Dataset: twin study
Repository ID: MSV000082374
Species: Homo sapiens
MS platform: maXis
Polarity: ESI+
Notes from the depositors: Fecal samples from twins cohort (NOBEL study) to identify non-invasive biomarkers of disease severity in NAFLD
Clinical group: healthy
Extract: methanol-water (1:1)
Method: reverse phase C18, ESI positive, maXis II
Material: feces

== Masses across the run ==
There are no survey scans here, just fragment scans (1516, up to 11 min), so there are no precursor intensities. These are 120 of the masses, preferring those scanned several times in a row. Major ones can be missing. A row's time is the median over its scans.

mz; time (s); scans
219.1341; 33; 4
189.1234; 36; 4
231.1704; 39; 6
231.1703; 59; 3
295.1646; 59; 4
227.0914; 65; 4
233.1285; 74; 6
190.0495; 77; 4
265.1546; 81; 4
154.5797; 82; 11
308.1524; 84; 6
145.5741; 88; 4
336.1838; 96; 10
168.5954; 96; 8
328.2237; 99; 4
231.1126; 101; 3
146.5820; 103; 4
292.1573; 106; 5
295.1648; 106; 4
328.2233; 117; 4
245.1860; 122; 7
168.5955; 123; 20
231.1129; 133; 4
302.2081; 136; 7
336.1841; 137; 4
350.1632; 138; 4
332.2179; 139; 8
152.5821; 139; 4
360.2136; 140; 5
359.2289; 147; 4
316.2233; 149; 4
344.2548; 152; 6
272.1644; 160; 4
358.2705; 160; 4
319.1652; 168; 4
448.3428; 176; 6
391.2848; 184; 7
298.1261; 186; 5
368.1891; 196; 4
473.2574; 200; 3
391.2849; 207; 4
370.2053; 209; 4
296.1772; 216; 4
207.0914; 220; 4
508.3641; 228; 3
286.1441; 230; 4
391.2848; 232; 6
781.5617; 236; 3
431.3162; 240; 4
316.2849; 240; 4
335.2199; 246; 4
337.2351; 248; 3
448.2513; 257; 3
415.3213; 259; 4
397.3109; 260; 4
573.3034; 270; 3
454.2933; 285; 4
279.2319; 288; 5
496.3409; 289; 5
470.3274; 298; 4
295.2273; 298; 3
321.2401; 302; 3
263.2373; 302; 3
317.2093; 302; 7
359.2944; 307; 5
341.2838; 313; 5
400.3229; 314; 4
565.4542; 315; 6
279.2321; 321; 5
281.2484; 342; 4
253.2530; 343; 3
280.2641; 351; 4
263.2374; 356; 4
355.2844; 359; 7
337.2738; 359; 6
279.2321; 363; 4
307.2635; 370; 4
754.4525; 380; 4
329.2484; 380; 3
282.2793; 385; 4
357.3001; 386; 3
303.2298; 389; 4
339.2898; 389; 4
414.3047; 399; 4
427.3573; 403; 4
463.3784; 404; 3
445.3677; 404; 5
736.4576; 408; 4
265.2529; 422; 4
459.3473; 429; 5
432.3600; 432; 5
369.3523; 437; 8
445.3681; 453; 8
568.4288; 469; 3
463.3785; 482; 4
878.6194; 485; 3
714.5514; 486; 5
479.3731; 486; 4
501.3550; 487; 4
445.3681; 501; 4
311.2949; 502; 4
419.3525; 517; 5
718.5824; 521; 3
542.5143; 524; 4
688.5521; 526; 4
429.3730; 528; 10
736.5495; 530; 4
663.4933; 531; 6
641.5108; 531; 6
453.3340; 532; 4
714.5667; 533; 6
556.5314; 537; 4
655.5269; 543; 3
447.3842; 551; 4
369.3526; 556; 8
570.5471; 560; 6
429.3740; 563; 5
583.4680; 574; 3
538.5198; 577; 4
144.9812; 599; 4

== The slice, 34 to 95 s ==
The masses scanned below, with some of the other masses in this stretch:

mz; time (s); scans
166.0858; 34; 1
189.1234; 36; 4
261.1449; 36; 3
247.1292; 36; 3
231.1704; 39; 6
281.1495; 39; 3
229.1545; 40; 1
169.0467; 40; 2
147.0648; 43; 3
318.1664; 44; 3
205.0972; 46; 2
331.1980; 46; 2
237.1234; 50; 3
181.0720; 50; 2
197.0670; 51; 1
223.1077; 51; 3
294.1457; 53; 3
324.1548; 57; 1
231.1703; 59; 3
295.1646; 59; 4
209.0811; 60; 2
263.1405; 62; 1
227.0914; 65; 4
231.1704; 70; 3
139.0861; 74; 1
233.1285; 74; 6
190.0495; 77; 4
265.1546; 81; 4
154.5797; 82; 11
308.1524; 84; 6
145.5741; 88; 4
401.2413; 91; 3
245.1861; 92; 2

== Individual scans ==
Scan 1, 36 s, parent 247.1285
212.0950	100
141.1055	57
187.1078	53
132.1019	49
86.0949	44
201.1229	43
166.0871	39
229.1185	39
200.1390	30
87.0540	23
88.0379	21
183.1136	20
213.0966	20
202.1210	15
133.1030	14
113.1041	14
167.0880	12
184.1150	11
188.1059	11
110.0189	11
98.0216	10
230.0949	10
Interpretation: The ion is C10H19N2O5+. A better scan would help confirm this.

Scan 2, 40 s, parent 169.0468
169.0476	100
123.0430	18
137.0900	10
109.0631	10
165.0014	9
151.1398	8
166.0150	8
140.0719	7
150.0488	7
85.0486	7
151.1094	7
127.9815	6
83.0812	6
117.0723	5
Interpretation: The ion is C6H10NaO4+. This ion alone may not settle the call.

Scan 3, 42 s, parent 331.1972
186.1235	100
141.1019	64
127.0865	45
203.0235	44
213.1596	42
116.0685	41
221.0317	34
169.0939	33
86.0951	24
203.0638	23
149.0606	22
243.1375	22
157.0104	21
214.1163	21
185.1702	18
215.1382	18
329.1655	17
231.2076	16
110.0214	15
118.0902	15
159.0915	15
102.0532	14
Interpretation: Best ion formula, uncertain: C14H27N4O5+. Estimated probability 0.52.
Structure candidates for C14H26N4O5 [M+H]+, most likely first:
  Asn-Val-Val, CC(C)C(NC(=O)C(NC(=O)C(N)CC(N)=O)C(C)C)C(=O)O 0.10
  Val-Asn-Val, CC(C)C(N)C(=O)NC(CC(N)=O)C(=O)NC(C(=O)O)C(C)C 0.03
  none of these 0.87
Fragment ions:
  86.0951: C5H12N+
  127.0865: C6H11N2O+
  141.1019: C7H13N2O+
  157.0104: C4H3N3O4+•
  159.0915: C10H11N2+
  186.1235: C8H16N3O2+
  213.1596: C11H21N2O2+
  215.1382: C10H19N2O3+

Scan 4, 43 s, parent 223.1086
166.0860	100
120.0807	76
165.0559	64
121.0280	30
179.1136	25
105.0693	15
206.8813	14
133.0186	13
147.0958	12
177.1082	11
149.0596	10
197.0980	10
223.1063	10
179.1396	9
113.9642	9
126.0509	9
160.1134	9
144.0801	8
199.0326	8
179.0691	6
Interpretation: Likely Glycyl-phenylalanine, NCC(=O)NC(Cc1ccccc1)C(=O)O or a close isomer (C11H14N2O3, [M+H]+). A better scan would help confirm this. Estimated probability 0.75.
Fragment ions:
  105.0693: C8H9+
  120.0807: C8H10N+
  121.0280: C7H5O2+
  144.0801: C10H10N+ (CH5NO3 lost)
  149.0596: C9H9O2+ (C2H6N2O lost)
  166.0860: C9H12NO2+ (C2H3NO lost)
  179.0691: C10H11O3+ (CH4N2 lost)
  223.1063: C11H15N2O3+ (precursor)

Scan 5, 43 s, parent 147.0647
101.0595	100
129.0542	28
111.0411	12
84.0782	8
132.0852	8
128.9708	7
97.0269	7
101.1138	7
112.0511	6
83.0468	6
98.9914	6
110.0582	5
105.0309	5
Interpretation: Best ion formula, uncertain: C6H11O4+. This ion alone may not settle the call. Estimated probability 0.87.
Fragment ions:
  101.0595: C5H9O2+ (CH2O2 lost)
  129.0542: C6H9O3+ (H2O lost)

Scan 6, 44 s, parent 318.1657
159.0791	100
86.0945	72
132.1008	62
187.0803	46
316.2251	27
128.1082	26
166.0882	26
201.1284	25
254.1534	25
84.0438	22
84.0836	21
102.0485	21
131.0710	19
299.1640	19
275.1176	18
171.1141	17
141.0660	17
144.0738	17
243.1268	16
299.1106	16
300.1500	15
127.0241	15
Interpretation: C13H24N3O6+; most likely C13H23N3O6 as [M+H]+. No structure assigned.

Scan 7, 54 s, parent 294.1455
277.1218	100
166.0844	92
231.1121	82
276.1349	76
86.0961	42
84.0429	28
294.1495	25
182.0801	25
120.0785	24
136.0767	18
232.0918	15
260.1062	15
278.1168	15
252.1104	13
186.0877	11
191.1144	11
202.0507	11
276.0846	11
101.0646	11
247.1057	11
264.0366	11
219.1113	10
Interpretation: C14H20N3O4+; most likely C14H19N3O4 as [M+H]+. No structure assigned.

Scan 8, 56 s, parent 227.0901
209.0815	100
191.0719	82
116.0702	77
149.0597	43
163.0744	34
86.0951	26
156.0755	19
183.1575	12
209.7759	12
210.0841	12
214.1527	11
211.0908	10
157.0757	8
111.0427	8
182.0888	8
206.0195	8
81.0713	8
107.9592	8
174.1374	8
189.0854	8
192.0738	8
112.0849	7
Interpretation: Neutral losses: CH2O2 + H2O to 163.0744. Low-mass fragments fit 157.0757 C10H9N2+, 116.0702 C5H10NO2+. No formula scored well. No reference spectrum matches.

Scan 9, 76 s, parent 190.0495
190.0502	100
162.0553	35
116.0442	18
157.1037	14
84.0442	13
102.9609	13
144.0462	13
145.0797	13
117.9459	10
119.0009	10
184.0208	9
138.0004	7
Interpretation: Best ion formula, uncertain: C10H8NO3+. A better scan would help confirm this.

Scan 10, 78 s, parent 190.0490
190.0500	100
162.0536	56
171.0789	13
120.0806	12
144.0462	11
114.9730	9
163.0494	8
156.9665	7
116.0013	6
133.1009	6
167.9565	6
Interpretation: The ion is C10H8NO3+. A better scan would help confirm this.

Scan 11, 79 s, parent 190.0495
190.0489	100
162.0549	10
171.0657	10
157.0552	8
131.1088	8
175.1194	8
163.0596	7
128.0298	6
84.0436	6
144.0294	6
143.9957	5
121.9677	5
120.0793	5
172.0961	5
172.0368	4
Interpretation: The ion is C10H8NO3+. A better scan would help confirm this.

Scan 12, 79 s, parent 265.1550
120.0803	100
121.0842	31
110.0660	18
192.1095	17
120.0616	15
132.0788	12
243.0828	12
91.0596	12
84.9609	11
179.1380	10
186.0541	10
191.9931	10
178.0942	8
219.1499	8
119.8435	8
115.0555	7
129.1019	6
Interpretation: [M+H]+ of C14H20N2O3; a weak lead is Phenylalanylvaline, CC(C)C(NC(=O)C(N)Cc1ccccc1)C(=O)O or something close to it.

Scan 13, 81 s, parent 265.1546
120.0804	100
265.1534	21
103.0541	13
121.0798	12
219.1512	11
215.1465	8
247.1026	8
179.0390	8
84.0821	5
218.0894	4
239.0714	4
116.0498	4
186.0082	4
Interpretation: C14H21N2O3+; most likely C14H20N2O3 as [M+H]+. No structure assigned. Estimated probability 0.90. Likely class: Carboxylic acids and derivatives.
Fragment ions:
  103.0541: C8H7+
  116.0498: C8H6N+
  120.0804: C8H10N+
  265.1534: C14H21N2O3+ (precursor)

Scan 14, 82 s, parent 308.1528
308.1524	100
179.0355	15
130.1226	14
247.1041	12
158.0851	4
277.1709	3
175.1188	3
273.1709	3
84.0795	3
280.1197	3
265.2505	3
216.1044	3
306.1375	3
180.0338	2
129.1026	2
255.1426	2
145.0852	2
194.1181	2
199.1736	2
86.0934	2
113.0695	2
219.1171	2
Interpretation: [M+H]+ of C16H22ClN3O; best candidate, uncertain: Cletoquine, CC(CCCNCCO)Nc1ccnc2cc(Cl)ccc12.

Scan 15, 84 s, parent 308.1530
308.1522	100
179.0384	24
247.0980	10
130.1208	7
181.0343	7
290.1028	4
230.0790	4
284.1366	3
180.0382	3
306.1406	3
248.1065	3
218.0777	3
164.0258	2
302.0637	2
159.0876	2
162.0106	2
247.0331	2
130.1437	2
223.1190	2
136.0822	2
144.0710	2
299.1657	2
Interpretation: The ion is C16H23ClN3O+.

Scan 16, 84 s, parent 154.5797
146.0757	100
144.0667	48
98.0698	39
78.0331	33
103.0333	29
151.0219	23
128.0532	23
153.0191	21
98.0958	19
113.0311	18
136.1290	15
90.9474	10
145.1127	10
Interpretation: No formula scored well. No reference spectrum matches.

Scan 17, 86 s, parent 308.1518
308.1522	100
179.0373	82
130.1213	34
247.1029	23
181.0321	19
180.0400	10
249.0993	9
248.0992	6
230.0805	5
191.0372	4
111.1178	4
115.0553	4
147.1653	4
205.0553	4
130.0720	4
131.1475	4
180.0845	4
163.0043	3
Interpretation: [M+H]+ of C16H22ClN3O; best candidate, uncertain: Cletoquine, CC(CCCNCCO)Nc1ccnc2cc(Cl)ccc12. Estimated probability 0.58. Likely class: Quinolines and derivatives.
Structure candidates for C16H22ClN3O [M+H]+, most likely first:
  Cletoquine, CC(CCCNCCO)Nc1ccnc2cc(Cl)ccc12 0.58
  none of these 0.42
Fragment ions:
  130.1213: C7H16NO+
  163.0043: C8H4ClN2+
  179.0373: C9H8ClN2+
  191.0372: C10H8ClN2+
  308.1522: C16H23ClN3O+ (precursor)

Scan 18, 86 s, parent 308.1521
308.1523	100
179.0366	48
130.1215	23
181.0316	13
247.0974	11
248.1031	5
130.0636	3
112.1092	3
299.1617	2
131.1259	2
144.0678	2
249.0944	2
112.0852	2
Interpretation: [M+H]+ of C16H22ClN3O; best candidate, uncertain: Cletoquine, CC(CCCNCCO)Nc1ccnc2cc(Cl)ccc12. Estimated probability 0.54. Likely class: Quinolines and derivatives. A better scan would help confirm this.
Structure candidates for C16H22ClN3O [M+H]+, most likely first:
  Cletoquine, CC(CCCNCCO)Nc1ccnc2cc(Cl)ccc12 0.54
  none of these 0.46
Fragment ions:
  130.1215: C7H16NO+
  179.0366: C9H8ClN2+
  308.1523: C16H23ClN3O+ (precursor)

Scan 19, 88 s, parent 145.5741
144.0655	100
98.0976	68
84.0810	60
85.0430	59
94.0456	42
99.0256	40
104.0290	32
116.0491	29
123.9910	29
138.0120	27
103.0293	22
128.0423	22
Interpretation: No formula scored well. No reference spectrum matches.

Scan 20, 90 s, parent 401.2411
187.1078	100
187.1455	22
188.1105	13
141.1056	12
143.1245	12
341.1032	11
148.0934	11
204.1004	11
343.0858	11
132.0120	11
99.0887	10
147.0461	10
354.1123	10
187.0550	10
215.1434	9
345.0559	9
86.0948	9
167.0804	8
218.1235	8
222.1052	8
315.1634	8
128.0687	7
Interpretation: Best ion formula, uncertain: C21H34N2NaO4+. Estimated probability 0.52.
Fragment ions:
  128.0687: C4H11NNaO2+
  167.0804: C8H11N2O2+
  204.1004: C12H14NO2+

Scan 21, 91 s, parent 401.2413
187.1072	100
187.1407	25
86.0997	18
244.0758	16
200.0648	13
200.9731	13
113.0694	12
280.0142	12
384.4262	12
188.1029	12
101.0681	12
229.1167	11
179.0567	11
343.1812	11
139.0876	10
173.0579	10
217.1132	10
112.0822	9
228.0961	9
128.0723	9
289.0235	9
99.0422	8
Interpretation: Best ion formula, uncertain: C18H33N4O6+. A better scan would help confirm this.

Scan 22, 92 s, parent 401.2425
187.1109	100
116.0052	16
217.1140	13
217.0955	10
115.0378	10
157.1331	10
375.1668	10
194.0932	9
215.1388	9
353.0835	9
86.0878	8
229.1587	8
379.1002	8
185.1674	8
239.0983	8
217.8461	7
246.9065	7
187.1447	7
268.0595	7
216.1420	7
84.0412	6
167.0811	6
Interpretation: Low-mass fragments fit 167.0811 C8H11N2O2+, 157.1331 C8H17N2O+. No formula scored well. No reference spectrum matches.

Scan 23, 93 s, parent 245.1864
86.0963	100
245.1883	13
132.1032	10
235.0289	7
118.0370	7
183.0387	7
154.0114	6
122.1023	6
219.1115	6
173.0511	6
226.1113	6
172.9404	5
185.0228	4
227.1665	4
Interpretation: C12H25N2O3+; most likely C12H24N2O3 as [M+H]+. No structure assigned. Estimated probability 0.84. Likely class: Carboxylic acids and derivatives. A better scan would help confirm this.
Structure candidates for C12H24N2O3 [M+H]+, most likely first:
  Leucylleucine, CC(C)CC(N)C(=O)NC(CC(C)C)C(=O)O 0.24
  H-Leu-Ile-OH, CCC(C)C(NC(=O)C(N)CC(C)C)C(=O)O 0.11
  H-Ile-Leu-OH, CCC(C)C(N)C(=O)NC(CC(C)C)C(=O)O 0.04
  none of these 0.61
Fragment ions:
  86.0963: C5H12N+

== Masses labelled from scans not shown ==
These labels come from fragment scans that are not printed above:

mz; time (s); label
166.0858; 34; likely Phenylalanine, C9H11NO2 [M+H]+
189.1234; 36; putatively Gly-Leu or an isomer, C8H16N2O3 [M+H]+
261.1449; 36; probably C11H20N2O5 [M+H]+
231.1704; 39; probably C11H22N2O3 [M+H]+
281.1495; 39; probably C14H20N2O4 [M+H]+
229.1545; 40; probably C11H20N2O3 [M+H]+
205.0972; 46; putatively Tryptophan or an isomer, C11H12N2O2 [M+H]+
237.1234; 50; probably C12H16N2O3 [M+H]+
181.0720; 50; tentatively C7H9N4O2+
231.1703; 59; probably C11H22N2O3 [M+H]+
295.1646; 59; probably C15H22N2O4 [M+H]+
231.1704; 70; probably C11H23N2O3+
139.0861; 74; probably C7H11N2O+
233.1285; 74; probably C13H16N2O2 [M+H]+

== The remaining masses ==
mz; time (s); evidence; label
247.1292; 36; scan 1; probably C10H19N2O5+
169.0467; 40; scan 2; probably C6H10NaO4+
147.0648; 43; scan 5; tentatively C6H11O4+
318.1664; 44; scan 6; probably C13H23N3O6 [M+H]+
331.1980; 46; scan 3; tentatively C14H27N4O5+
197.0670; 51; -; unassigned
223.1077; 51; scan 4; likely Glycyl-phenylalanine or an isomer, C11H14N2O3 [M+H]+
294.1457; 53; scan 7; probably C14H19N3O4 [M+H]+
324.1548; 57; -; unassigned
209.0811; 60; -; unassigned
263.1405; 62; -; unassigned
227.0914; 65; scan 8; unassigned
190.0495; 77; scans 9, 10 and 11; tentatively C10H8NO3+
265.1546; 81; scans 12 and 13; tentatively Phenylalanylvaline or an isomer, C14H20N2O3 [M+H]+
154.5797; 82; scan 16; unassigned
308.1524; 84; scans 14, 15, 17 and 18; tentatively Cletoquine, C16H22ClN3O [M+H]+
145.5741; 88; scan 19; unassigned
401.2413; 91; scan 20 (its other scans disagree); tentatively C21H34N2NaO4+
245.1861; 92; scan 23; probably C12H24N2O3 [M+H]+